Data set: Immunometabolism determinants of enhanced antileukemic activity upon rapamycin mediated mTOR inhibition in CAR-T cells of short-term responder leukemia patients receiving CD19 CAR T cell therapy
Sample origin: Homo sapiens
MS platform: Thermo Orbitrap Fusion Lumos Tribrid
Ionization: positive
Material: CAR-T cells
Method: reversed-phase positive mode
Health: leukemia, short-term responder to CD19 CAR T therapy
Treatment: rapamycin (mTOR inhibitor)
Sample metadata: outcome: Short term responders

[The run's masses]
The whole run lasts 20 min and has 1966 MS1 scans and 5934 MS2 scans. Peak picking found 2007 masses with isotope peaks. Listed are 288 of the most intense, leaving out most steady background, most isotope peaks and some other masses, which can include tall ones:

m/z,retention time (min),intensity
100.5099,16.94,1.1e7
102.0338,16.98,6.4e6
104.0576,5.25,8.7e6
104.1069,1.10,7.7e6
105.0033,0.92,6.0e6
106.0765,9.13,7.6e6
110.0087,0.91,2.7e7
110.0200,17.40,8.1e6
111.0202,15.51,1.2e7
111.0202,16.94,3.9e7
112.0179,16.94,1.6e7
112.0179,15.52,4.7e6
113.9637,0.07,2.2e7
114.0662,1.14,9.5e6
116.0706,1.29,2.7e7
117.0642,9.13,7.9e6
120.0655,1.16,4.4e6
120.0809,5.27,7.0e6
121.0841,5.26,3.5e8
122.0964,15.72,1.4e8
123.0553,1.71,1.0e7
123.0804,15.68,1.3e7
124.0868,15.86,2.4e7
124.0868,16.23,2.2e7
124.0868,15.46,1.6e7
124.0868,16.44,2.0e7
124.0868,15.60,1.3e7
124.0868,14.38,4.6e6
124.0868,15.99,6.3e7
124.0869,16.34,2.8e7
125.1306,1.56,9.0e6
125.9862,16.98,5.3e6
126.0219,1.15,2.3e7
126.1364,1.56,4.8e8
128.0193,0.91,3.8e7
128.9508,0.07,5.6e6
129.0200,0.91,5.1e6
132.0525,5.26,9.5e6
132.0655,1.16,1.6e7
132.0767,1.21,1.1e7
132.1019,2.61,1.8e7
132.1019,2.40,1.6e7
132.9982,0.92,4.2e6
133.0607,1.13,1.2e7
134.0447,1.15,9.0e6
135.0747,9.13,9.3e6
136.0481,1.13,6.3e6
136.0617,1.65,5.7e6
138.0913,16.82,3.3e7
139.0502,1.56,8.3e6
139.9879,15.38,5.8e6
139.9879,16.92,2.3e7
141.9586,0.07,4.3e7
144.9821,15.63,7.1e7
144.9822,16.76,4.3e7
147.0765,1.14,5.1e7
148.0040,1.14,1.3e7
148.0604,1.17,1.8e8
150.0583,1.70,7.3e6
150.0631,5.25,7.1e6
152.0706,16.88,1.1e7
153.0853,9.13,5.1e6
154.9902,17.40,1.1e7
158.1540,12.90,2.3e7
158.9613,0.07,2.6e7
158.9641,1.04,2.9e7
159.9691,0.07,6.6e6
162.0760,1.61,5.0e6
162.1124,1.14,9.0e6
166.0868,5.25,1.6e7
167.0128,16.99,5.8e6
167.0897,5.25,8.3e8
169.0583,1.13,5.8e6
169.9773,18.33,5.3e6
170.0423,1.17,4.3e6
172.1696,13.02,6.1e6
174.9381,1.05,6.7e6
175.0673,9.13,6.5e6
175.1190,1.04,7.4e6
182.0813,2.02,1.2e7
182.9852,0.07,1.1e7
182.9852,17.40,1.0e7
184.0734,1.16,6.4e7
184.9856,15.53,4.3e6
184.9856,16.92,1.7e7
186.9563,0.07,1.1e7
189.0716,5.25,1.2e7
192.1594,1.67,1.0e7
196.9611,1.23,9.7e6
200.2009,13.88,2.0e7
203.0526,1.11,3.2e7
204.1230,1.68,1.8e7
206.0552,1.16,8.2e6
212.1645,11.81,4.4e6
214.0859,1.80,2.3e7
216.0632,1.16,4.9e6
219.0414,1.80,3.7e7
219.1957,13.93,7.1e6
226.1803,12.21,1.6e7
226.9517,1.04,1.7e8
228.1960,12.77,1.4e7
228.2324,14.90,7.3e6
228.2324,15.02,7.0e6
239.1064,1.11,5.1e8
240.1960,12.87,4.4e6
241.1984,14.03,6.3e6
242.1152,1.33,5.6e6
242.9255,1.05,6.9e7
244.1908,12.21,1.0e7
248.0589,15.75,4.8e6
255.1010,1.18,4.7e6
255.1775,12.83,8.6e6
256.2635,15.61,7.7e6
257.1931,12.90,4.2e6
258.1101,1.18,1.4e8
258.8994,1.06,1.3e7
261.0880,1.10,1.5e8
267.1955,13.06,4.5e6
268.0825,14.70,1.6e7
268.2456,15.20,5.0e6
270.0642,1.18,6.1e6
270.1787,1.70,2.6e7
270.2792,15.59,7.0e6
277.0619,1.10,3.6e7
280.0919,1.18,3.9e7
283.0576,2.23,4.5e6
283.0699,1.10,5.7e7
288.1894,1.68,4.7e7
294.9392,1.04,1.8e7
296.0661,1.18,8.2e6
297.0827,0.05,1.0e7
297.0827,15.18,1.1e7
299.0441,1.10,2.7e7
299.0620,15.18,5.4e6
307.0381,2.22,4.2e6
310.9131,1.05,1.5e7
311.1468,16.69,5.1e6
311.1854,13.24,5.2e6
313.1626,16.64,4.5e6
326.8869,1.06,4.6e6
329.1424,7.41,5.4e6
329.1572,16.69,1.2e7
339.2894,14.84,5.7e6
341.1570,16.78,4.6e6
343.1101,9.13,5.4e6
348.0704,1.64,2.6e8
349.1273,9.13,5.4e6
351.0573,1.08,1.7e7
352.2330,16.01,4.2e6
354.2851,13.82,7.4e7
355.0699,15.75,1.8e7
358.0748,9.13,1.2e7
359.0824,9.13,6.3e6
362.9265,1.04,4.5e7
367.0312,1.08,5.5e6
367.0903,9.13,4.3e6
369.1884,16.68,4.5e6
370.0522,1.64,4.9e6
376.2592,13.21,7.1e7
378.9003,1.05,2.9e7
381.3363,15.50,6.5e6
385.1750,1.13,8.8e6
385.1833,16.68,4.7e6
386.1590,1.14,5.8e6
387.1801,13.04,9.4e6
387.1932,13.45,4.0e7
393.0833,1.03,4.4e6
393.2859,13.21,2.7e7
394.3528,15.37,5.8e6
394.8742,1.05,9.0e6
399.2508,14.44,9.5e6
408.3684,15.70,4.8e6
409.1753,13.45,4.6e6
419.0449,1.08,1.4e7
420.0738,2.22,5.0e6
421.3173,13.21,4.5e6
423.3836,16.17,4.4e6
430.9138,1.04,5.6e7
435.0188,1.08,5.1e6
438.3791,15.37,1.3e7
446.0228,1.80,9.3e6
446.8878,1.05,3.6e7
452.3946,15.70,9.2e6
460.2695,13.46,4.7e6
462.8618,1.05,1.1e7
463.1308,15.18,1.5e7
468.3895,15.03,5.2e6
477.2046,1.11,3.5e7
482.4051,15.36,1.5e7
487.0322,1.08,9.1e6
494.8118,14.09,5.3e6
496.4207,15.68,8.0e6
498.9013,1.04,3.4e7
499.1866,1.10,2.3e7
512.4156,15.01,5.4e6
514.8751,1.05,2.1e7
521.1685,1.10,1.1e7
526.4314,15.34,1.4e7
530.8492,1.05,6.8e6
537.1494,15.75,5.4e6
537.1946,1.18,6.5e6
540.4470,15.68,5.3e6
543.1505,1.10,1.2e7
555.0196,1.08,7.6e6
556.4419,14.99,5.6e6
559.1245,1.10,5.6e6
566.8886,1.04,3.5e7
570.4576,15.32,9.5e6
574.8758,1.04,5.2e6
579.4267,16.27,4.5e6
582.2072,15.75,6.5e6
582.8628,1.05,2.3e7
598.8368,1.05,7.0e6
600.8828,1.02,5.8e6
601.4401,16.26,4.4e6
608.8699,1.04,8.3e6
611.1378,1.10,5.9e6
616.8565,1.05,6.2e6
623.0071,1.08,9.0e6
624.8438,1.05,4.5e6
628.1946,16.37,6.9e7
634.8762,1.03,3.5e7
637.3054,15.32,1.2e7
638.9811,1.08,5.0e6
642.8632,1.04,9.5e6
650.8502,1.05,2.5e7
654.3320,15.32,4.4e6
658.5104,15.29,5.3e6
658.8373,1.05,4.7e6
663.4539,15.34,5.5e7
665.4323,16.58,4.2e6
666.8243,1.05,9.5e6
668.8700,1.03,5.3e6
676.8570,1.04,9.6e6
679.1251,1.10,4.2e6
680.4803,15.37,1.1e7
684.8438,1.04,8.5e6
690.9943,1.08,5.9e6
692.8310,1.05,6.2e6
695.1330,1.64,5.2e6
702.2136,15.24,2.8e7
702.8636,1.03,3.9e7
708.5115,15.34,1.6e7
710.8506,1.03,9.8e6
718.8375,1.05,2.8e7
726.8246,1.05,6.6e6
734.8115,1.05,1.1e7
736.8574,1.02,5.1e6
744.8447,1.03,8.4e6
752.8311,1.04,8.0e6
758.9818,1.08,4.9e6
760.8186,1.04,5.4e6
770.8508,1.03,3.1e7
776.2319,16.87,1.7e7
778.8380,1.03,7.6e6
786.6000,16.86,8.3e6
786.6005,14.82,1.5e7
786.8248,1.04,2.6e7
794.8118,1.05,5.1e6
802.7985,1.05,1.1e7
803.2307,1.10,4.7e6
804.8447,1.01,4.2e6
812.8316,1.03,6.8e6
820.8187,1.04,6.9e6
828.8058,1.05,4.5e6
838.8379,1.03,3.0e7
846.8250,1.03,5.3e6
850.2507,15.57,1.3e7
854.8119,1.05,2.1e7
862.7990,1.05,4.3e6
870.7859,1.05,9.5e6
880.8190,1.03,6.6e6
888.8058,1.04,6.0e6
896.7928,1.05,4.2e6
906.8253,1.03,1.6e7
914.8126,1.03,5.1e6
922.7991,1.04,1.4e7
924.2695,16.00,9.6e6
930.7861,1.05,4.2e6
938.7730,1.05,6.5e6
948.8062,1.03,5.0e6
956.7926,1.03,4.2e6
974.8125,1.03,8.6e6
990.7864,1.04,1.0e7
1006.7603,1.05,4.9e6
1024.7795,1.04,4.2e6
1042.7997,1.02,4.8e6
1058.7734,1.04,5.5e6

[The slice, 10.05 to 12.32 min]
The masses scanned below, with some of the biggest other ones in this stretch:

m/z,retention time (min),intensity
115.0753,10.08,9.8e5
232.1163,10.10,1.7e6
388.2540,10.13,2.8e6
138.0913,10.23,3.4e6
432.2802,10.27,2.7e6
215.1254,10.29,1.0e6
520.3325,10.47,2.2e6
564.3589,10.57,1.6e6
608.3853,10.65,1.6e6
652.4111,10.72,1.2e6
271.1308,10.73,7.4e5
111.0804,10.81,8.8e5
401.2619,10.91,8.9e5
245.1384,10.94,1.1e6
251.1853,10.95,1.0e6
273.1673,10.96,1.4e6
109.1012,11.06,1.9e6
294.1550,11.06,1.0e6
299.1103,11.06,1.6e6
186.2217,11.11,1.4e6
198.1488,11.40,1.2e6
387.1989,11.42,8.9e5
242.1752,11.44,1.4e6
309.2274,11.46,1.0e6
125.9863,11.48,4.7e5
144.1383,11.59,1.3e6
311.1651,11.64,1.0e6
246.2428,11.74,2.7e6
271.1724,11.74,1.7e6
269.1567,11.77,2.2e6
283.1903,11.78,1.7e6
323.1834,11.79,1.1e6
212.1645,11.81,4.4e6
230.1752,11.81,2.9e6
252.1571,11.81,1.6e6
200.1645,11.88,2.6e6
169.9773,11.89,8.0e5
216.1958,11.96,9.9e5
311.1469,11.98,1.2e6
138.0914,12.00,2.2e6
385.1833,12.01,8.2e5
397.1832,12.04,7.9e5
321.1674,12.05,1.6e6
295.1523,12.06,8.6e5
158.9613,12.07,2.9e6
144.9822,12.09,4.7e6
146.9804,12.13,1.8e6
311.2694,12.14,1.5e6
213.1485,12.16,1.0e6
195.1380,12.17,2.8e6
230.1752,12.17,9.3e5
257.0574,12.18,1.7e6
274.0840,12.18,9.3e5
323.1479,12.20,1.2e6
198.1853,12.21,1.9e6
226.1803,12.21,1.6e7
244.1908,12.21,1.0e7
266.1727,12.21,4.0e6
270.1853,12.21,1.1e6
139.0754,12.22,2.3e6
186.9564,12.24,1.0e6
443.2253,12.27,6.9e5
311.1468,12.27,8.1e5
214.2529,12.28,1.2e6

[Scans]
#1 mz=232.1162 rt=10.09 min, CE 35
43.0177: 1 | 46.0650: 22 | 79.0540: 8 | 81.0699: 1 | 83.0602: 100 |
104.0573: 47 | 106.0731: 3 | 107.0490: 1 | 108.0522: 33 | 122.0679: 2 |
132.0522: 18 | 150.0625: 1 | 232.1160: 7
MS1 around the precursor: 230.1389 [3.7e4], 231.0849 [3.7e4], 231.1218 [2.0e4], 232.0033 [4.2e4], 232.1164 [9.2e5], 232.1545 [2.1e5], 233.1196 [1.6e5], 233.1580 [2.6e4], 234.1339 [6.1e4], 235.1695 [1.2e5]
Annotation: By mass alone: 83.0602 C4H7N2+, 79.0540 C6H7+, 46.0650 C2H8N+.

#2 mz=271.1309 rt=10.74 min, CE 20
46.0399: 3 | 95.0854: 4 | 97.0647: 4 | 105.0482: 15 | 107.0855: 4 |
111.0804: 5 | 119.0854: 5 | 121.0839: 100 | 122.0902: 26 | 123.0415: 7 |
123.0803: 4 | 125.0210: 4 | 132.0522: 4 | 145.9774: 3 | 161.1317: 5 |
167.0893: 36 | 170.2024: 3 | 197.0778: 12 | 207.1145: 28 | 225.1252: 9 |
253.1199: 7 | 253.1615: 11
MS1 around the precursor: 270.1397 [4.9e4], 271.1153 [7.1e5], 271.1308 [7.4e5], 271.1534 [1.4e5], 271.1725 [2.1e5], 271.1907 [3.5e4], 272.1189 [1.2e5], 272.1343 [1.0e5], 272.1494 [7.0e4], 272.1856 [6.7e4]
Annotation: By mass alone: 119.0854 C9H11+, 111.0804 C7H11O+. The spectrum may be mixed.

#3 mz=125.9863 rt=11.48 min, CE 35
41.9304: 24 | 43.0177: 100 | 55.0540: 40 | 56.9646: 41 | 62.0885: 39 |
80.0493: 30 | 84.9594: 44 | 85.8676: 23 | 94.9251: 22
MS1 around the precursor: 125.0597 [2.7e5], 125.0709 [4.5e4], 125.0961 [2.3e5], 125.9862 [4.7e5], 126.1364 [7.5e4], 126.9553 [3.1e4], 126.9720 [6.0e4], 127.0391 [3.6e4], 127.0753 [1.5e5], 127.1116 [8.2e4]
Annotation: Unknown.

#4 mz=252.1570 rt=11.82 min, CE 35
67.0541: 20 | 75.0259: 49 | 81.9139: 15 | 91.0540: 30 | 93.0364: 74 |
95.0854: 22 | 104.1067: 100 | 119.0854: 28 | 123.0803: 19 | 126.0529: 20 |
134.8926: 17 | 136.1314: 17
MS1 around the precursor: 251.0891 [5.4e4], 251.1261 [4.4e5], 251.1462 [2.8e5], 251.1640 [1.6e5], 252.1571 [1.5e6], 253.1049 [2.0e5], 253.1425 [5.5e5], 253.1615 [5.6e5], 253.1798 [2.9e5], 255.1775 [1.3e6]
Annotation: By mass alone: 104.1067 C5H14NO+, 95.0854 C7H11+, 67.0541 C5H7+. Possible markers: 104.1067 (choline).

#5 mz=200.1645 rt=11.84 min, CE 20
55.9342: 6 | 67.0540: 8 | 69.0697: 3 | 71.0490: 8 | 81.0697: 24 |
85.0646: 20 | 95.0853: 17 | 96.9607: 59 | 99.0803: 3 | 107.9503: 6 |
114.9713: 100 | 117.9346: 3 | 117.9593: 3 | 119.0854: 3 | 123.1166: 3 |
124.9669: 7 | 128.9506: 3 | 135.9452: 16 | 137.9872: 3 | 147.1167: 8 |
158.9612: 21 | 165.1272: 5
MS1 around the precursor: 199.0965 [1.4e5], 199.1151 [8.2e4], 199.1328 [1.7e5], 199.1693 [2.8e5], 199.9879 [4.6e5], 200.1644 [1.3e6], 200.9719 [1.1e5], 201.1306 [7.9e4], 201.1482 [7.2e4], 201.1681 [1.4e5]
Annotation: Tentative composition C11H22NO2+. The call may need more than this one scan. Much of the strong signal is not assigned to this ion.

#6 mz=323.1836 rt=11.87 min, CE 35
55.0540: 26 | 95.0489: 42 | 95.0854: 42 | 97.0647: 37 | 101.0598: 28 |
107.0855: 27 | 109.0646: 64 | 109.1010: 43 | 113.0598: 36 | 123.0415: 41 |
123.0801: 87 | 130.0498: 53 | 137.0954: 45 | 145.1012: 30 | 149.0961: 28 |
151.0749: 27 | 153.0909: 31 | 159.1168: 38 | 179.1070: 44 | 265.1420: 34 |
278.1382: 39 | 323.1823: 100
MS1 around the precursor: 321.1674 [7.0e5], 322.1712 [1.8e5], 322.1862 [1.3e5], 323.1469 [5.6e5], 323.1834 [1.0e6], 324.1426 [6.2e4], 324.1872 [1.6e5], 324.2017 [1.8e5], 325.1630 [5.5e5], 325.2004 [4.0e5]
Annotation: By mass alone: 159.1168 C12H15+, 153.0909 C9H13O2+, 149.0961 C10H13O+, 145.1012 C11H13+, 137.0954 C9H13O+, 130.0498 C5H8NO3+, 123.0801 C8H11O+, 113.0598 C6H9O2+, 109.1010 C8H13+, 109.0646 C7H9O+, 107.0855 C8H11+, 101.0598 C5H9O2+, 97.0647 C6H9O+, 95.0854 C7H11+, 95.0489 C6H7O+, 55.0540 C4H7+.

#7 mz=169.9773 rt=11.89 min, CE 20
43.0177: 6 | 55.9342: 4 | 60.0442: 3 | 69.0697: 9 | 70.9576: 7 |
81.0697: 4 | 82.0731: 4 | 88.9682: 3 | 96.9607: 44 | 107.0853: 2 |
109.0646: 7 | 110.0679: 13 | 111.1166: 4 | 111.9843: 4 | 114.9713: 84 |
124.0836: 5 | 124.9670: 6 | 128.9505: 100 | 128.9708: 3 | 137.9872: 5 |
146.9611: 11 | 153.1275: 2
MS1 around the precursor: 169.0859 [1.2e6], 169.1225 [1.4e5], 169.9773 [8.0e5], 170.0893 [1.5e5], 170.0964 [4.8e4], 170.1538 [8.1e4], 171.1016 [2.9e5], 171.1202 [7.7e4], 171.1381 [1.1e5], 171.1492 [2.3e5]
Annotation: Reads as inorganic or metal-containing ion. Confidence 0.80.

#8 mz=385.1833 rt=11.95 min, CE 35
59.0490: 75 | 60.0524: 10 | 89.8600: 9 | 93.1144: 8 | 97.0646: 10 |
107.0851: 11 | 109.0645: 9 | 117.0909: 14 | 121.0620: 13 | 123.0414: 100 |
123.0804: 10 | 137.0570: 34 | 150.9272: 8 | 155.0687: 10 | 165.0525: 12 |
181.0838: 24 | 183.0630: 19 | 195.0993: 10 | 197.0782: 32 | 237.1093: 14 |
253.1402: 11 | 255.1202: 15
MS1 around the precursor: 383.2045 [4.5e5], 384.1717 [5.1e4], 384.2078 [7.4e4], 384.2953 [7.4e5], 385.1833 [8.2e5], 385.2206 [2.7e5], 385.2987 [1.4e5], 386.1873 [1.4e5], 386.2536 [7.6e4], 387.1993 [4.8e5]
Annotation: Likely formula C17H30O8 ([M+Na]+, ion C17H30NaO8+). Confidence 0.78.
Peaks:
- 255.1202 C11H20NaO5+
- 253.1402 C12H22NaO4+
- 237.1093 C11H18NaO4+
- 197.0782 C8H14NaO4+
- 195.0993 C9H16NaO3+
- 183.0630 C7H12NaO4+
- 181.0838 C8H14NaO3+
- 165.0525 C7H10NaO3+
- 137.0570 C6H10NaO2+
- 123.0804 C8H11O+
- 123.0414 C5H8NaO2+
- 121.0620 C6H10NaO+
- 117.0909 C6H13O2+
- 109.0645 C7H9O+
- 107.0851 C8H11+
- 97.0646 C6H9O+
- 59.0490 C3H7O+

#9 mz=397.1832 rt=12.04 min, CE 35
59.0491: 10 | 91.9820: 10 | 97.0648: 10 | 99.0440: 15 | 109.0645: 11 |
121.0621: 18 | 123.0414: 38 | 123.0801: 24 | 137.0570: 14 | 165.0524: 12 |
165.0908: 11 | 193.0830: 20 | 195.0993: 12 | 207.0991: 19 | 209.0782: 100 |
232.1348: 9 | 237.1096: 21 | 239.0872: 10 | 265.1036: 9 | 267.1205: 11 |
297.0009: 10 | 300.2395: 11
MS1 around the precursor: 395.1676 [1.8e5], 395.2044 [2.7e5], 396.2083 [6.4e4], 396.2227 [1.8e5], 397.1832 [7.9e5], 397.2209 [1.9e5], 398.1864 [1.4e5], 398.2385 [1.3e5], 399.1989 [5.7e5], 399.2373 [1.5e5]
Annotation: Tentative composition C18H30NaO8+. The call may need more than this one scan. Confidence 0.73.
Peaks:
- 267.1205 C12H20NaO5+
- 265.1036 C12H18NaO5+
- 237.1096 C11H18NaO4+
- 209.0782 C9H14NaO4+
- 207.0991 C10H16NaO3+
- 195.0993 C9H16NaO3+
- 193.0830 C9H14NaO3+
- 165.0908 C10H13O2+
- 165.0524 C7H10NaO3+
- 137.0570 C6H10NaO2+
- 123.0801 C8H11O+
- 123.0414 C5H8NaO2+
- 121.0621 C6H10NaO+
- 109.0645 C7H9O+
- 99.0440 C5H7O2+
- 97.0648 C6H9O+
- 59.0491 C3H7O+

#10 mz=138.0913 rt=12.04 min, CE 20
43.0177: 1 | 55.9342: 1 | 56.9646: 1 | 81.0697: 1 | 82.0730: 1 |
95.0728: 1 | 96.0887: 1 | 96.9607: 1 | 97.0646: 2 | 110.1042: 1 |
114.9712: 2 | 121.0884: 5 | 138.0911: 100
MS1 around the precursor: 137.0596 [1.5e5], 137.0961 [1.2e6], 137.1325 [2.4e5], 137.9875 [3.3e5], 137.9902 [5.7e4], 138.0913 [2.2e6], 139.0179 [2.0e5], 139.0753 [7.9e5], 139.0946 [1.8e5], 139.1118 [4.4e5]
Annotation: Tentative composition C8H12NO+. Confidence 0.83.
Candidates for C8H12NO [M]+, with the chance of each:
- 1-hydroxy-2,3,6-trimethylpyridin-1-ium, Cc1ccc(C)[n+](O)c1C (18%)
- 1-hydroxy-3,4,5-trimethylpyridin-1-ium, Cc1c[n+](O)cc(C)c1C (11%)
- 1-hydroxy-2,4,6-trimethylpyridin-1-ium, Cc1cc(C)[n+](O)c(C)c1 (11%)
- 1-hydroxy-2,3,4-trimethylpyridin-1-ium, Cc1cc[n+](O)c(C)c1C (5%)
- 1-hydroxy-2,4,5-trimethylpyridin-1-ium, Cc1cc(C)[n+](O)cc1C (3%)
- none of these (52%)
Peaks:
- 138.0911 precursor
- 121.0884 C8H11N+•
- 97.0646 C6H9O+ loss of C2H3N
- 81.0697 C6H9+ loss of C2H3NO
- 43.0177 C2H3O+ loss of C6H9N

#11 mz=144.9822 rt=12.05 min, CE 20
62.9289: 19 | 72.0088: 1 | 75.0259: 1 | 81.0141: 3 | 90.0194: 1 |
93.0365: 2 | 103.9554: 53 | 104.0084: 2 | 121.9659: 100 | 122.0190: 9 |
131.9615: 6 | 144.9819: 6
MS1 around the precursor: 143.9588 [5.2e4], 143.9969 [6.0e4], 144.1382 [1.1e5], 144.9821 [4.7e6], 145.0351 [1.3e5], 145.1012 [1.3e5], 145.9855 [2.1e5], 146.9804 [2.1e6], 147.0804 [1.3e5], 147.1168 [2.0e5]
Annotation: Reads as inorganic or metal-containing ion. This scan alone may not settle the call. Confidence 0.78.

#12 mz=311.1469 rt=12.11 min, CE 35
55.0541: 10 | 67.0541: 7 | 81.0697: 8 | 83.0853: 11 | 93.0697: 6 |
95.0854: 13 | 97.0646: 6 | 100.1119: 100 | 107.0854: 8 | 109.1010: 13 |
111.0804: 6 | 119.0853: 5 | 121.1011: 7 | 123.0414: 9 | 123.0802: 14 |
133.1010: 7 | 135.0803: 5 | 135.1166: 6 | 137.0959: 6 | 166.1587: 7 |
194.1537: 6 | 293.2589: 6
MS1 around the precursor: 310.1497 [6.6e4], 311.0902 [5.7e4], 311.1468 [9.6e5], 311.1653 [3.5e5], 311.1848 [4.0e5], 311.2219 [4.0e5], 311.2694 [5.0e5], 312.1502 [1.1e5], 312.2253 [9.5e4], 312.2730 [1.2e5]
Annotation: Tentative composition C14H24NaO6+. This scan alone may not settle the call. Much of the strong signal is not assigned to this ion. The spectrum may be mixed.

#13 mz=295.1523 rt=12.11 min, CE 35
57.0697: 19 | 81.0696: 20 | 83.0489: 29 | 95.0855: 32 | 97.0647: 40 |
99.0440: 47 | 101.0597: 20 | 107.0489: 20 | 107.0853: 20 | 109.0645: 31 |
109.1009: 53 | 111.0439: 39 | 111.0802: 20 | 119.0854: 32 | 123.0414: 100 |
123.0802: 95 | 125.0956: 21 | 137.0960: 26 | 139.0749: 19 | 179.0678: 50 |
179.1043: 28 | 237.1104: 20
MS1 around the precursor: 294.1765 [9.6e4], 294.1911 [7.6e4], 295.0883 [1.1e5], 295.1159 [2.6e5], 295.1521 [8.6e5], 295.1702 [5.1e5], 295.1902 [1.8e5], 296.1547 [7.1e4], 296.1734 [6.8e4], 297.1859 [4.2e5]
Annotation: Ranked ion formulas (unconfirmed): C14H24NaO5+ 0.14. By mass alone: 137.0960 C9H13O+, 125.0956 C8H13O+, 123.0802 C8H11O+, 119.0854 C9H11+, 111.0802 C7H11O+, 111.0439 C6H7O2+, 109.1009 C8H13+, 109.0645 C7H9O+, 107.0853 C8H11+, 107.0489 C7H7O+, 101.0597 C5H9O2+, 99.0440 C5H7O2+, 97.0647 C6H9O+, 95.0855 C7H11+, 83.0489 C5H7O+, 81.0696 C6H9+, 57.0697 C4H9+. The spectrum may be mixed.

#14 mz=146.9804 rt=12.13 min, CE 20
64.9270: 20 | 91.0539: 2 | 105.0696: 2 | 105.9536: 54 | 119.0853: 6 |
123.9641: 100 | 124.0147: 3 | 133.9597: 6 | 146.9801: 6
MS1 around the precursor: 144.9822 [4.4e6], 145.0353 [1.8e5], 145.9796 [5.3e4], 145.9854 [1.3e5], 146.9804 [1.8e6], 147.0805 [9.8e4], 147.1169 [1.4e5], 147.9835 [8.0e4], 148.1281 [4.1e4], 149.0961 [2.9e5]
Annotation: Reads as inorganic or metal-containing ion. Confidence 0.80.

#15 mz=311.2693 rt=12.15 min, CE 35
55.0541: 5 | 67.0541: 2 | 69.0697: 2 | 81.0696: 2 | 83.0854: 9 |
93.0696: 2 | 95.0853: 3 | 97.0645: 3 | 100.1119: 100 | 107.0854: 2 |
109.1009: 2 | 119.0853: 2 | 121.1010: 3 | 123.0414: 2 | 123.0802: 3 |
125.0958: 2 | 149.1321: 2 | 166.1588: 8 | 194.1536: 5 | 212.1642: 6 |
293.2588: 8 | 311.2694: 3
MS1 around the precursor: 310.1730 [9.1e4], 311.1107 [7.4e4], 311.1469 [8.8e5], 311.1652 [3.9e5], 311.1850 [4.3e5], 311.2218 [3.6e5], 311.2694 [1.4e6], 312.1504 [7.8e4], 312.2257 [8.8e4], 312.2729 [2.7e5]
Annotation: [M+H]+ of C18H34N2O2; best candidate, uncertain: 1,8-diazacycloicosane-9,20-dione, O=C1CCCCCCCCCCC(=O)NCCCCCCN1. Confidence 0.52. The spectrum may be mixed.
Candidates for C18H34N2O2 [M+H]+, with the chance of each:
- 1,8-diazacycloicosane-9,20-dione, O=C1CCCCCCCCCCC(=O)NCCCCCCN1 (52%)
- none of these (48%)
Peaks:
- 311.2694 precursor
- 293.2588 C18H33N2O+ loss of H2O
- 212.1642 C12H22NO2+ loss of C6H13N
- 194.1536 C12H20NO+
- 166.1588 C11H20N+
- 100.1119 C6H14N+
- 83.0854 C6H11+
- 55.0541 C4H7+

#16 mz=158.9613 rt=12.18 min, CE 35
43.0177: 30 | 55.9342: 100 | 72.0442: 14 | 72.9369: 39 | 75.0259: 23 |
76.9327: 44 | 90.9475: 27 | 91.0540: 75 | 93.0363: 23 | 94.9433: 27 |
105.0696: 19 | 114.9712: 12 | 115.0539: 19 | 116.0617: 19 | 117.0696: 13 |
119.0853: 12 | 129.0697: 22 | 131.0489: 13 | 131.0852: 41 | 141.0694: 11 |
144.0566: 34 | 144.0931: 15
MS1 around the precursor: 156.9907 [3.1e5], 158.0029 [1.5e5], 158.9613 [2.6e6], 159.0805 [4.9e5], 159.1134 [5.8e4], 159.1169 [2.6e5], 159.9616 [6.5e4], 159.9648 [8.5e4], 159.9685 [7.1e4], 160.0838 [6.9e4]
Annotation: Reads as salt cluster ion. Confidence 0.97.

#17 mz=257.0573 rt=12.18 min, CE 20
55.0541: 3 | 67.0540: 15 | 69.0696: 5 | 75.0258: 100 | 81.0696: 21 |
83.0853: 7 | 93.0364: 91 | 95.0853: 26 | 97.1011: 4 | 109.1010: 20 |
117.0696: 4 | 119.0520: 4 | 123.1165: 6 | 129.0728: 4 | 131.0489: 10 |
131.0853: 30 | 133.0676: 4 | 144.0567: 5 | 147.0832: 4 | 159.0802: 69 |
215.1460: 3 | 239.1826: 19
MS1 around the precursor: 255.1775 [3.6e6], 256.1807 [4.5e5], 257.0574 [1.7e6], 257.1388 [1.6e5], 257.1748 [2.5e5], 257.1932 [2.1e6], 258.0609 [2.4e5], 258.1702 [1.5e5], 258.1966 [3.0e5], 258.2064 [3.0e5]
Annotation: Losses from the precursor: H3PO4 to 159.0802. By mass alone: 131.0853 C10H11+, 109.1010 C8H13+, 95.0853 C7H11+, 83.0853 C6H11+, 81.0696 C6H9+, 69.0696 C5H9+, 67.0540 C5H7+. The spectrum may be mixed.

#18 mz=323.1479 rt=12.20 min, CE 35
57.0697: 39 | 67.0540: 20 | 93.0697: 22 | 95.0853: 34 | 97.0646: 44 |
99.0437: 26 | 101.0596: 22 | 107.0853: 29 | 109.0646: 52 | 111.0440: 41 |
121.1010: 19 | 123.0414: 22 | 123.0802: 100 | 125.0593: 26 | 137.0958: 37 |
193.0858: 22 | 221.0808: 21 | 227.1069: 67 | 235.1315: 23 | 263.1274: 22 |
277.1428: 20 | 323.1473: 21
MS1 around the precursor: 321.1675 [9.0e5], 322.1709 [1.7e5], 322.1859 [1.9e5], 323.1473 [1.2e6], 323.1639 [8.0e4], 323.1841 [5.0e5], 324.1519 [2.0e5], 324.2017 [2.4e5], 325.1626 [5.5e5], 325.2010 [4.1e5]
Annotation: Losses from the precursor: CH2O2 to 277.1428. By mass alone: 137.0958 C9H13O+, 125.0593 C7H9O2+, 123.0802 C8H11O+, 121.1010 C9H13+, 111.0440 C6H7O2+, 109.0646 C7H9O+, 107.0853 C8H11+, 101.0596 C5H9O2+, 99.0437 C5H7O2+, 97.0646 C6H9O+, 95.0853 C7H11+, 93.0697 C7H9+, 67.0540 C5H7+, 57.0697 C4H9+.

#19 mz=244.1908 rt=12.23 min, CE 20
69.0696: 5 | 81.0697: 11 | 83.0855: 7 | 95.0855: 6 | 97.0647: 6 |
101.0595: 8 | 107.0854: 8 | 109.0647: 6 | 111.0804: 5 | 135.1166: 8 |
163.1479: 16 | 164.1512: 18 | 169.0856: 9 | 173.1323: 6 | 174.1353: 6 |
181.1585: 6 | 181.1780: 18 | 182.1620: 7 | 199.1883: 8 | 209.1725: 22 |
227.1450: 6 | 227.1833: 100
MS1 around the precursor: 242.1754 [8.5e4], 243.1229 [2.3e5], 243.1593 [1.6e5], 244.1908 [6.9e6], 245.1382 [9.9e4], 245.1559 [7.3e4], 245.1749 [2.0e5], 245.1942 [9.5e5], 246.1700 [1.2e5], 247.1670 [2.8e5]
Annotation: The ion is C13H26NO3+. This ion alone may not settle the call. Much of the strong signal is not assigned to this ion.

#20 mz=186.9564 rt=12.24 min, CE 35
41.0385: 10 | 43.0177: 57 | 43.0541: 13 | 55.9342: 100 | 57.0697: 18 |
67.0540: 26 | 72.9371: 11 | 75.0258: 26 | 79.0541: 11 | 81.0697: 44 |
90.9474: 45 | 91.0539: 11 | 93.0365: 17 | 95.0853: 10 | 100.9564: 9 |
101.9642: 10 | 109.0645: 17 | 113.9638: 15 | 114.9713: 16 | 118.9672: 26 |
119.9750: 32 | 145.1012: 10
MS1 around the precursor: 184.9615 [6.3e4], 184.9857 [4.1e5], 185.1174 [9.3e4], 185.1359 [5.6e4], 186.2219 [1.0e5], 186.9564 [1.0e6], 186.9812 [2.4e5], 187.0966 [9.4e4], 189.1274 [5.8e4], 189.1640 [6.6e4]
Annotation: Reads as iron adduct ion (FeC4H5NO4+). Confidence 0.92.

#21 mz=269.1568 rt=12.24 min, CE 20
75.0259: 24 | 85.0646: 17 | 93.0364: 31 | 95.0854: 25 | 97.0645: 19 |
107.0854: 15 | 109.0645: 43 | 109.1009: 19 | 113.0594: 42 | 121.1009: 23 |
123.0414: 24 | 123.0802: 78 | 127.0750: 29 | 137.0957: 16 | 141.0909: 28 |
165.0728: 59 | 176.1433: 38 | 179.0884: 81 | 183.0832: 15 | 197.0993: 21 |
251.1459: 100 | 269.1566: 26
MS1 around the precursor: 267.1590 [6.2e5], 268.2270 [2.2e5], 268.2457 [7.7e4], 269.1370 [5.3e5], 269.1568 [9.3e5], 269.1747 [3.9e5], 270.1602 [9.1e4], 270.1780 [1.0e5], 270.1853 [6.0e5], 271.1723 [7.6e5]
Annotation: Ranked ion formulas (unconfirmed): C15H25O2S+ 0.81. Assuming C15H25O2S+: assigned product ions: 251.1459 C15H23OS+, 197.0993 C11H17OS+, 183.0832 C10H15OS+, 179.0884 C11H15S+, 165.0728 C10H13S+, 141.0909 C8H13O2+, 137.0957 C9H13O+, 127.0750 C7H11O2+, 123.0802 C8H11O+, 121.1009 C9H13+, 113.0594 C6H9O2+, 109.1009 C8H13+, 109.0645 C7H9O+, 107.0854 C8H11+, 97.0645 C6H9O+, 95.0854 C7H11+, 93.0364 C3H9OS+, 85.0646 C5H9O+, 75.0259 C3H7S+. Losses from the precursor: H2O to 251.1459.

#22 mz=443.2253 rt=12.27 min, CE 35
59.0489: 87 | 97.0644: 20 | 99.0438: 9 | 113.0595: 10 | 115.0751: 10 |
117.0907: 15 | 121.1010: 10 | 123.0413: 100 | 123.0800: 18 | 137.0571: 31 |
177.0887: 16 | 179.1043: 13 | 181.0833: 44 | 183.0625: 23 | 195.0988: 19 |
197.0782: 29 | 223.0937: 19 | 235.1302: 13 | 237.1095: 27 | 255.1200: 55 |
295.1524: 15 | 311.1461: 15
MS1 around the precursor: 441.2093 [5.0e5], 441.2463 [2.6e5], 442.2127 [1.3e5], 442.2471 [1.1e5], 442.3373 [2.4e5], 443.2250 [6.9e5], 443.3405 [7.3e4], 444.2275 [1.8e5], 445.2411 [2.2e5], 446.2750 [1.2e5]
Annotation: Tentative composition C20H36NaO9+. This scan alone may not settle the call. Confidence 0.72.
Peaks:
- 311.1461 C14H24NaO6+
- 255.1200 C11H20NaO5+
- 237.1095 C11H18NaO4+
- 235.1302 C12H20NaO3+
- 223.0937 C10H16NaO4+
- 197.0782 C8H14NaO4+
- 195.0988 C9H16NaO3+
- 183.0625 C7H12NaO4+
- 181.0833 C8H14NaO3+
- 179.1043 C9H16NaO2+
- 177.0887 C9H14NaO2+
- 137.0571 C6H10NaO2+
- 123.0800 C8H11O+
- 123.0413 C5H8NaO2+
- 121.1010 C9H13+
- 117.0907 C6H13O2+
- 115.0751 C6H11O2+
- 113.0595 C6H9O2+
- 99.0438 C5H7O2+
- 97.0644 C6H9O+
- 59.0489 C3H7O+

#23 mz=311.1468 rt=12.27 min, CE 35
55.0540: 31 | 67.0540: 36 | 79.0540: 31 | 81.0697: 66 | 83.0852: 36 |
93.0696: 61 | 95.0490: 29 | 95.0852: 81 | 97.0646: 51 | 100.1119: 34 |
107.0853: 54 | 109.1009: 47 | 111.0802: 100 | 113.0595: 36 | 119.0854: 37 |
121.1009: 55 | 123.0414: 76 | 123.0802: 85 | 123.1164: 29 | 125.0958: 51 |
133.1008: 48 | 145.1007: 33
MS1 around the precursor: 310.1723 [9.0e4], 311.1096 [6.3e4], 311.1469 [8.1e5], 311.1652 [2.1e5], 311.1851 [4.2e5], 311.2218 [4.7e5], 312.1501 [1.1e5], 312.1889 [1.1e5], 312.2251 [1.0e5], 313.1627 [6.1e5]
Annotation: Tentative composition C14H24NaO6+. This scan alone may not settle the call. Confidence 0.69. The spectrum may be mixed.
Peaks:
- 145.1007 C11H13+
- 133.1008 C10H13+
- 125.0958 C8H13O+
- 123.1164 C9H15+
- 123.0802 C8H11O+
- 123.0414 C5H8NaO2+
- 121.1009 C9H13+
- 119.0854 C9H11+
- 113.0595 C6H9O2+
- 111.0802 C7H11O+
- 109.1009 C8H13+
- 107.0853 C8H11+
- 97.0646 C6H9O+
- 95.0852 C7H11+
- 95.0490 C6H7O+
- 93.0696 C7H9+
- 83.0852 C6H11+
- 81.0697 C6H9+
- 79.0540 C6H7+
- 67.0540 C5H7+
- 55.0540 C4H7+

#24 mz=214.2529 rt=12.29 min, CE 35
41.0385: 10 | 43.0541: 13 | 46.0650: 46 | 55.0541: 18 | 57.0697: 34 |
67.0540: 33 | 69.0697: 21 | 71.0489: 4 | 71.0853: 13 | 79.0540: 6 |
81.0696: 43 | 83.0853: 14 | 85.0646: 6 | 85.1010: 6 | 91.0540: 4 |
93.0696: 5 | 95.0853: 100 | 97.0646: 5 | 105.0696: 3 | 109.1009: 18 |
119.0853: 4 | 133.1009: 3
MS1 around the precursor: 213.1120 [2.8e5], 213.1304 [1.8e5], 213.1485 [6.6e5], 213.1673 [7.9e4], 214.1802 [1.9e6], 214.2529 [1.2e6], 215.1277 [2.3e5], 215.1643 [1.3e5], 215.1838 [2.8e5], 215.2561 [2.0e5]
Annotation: Likely formula C14H31N ([M+H]+, ion C14H32N+). The spectrum may be mixed.

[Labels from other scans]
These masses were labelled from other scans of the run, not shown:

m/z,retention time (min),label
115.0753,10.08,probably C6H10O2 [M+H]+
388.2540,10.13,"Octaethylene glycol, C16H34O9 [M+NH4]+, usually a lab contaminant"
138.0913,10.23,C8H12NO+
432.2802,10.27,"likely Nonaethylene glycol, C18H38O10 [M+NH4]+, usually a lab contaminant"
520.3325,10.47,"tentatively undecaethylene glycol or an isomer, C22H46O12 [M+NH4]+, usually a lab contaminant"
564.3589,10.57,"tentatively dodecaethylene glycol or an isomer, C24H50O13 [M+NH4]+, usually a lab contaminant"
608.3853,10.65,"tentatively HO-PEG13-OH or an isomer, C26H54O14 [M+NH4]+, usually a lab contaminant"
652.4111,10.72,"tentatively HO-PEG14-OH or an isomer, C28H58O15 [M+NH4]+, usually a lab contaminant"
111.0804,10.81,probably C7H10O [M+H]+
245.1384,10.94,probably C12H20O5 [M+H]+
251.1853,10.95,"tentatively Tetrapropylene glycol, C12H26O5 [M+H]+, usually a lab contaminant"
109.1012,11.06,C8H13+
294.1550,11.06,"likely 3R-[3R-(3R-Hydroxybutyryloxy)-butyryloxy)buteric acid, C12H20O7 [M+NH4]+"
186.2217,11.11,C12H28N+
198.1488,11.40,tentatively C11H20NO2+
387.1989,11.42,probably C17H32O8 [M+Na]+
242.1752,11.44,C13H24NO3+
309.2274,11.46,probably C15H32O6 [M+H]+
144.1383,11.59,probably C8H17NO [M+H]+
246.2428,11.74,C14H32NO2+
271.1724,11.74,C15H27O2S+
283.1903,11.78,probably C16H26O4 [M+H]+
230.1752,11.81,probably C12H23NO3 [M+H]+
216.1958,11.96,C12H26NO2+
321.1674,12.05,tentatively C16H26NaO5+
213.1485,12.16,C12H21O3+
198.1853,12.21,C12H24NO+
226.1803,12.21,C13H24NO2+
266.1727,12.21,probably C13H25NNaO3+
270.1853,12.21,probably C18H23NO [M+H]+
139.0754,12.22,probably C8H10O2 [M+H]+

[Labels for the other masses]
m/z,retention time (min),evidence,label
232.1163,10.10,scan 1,unknown
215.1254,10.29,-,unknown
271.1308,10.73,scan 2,unknown
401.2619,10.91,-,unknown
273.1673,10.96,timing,"probably [M+Na]+ of the molecule that gives 251.1853 (tentatively Tetrapropylene glycol), usually a lab contaminant"
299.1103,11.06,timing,probably [M+Na]+ of the molecule that gives 294.1550 (C12H20O7)
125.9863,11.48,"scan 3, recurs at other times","unknown (perhaps background, or a peak's tail)"
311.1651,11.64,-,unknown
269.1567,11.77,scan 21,unknown
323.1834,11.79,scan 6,unknown
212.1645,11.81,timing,probably [M+H-H2O]+ of the molecule that gives 230.1752 (C12H23NO3)
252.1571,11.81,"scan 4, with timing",probably [M+Na]+ of the molecule that gives 230.1752 (C12H23NO3)
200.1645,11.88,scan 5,tentatively C11H22NO2+ (the spectrum may be mixed)
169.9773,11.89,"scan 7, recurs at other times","probably an inorganic or metal-containing ion (perhaps background, or a peak's tail)"
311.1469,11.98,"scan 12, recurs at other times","tentatively C14H24NaO6+ (the spectrum may be mixed) (perhaps background, or a peak's tail)"
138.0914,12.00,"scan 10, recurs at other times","tentatively C8H12NO+ (perhaps background, or a peak's tail)"
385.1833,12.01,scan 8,probably C17H30O8 [M+Na]+
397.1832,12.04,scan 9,tentatively C18H30NaO8+
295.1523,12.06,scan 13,unknown
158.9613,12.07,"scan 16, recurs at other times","probably a salt cluster ion (perhaps background, or a peak's tail)"
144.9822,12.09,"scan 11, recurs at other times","probably an inorganic or metal-containing ion (perhaps background, or a peak's tail)"
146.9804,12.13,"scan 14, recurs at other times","probably an inorganic or metal-containing ion (perhaps background, or a peak's tail)"
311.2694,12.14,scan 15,"tentatively 1,8-diazacycloicosane-9,20-dione, C18H34N2O2 [M+H]+ (the spectrum may be mixed), usually a lab contaminant"
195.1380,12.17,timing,probably [M+H-H2O]+ of the molecule that gives 213.1485 (C12H20O3)
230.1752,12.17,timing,probably [M+NH4]+ of the molecule that gives 213.1485 (C12H20O3)
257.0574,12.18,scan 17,unknown
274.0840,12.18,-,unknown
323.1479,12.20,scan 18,unknown
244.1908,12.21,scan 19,probably C13H26NO3+ (the spectrum may be mixed)
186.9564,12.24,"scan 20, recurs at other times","probably an iron adduct ion (perhaps background, or a peak's tail)"
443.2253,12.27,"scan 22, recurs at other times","tentatively C20H36NaO9+ (perhaps background, or a peak's tail)"
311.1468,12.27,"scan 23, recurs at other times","tentatively C14H24NaO6+ (the spectrum may be mixed) (perhaps background, or a peak's tail)"
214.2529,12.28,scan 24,probably C14H31N [M+H]+ (the spectrum may be mixed)

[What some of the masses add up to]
- At 10.95 min, 2 masses probably come from one molecule, tentatively Tetrapropylene glycol (C12H26O5), usually a lab contaminant: 251.1853 [M+H]+ and 273.1673 [M+Na]+.
- At 11.06 min, 2 masses probably come from one molecule, likely 3R-[3R-(3R-Hydroxybutyryloxy)-butyryloxy)buteric acid (C12H20O7): 294.1550 [M+NH4]+ and 299.1103 [M+Na]+.
- At 11.81 min, 3 masses probably come from one molecule, C12H23NO3: 230.1752 [M+H]+, 252.1571 [M+Na]+ and 212.1645 [M+H-H2O]+.
- At 12.16 min, 3 masses probably come from one molecule, C12H20O3: 213.1485 [M+H]+, 230.1752 [M+NH4]+ and 195.1380 [M+H-H2O]+.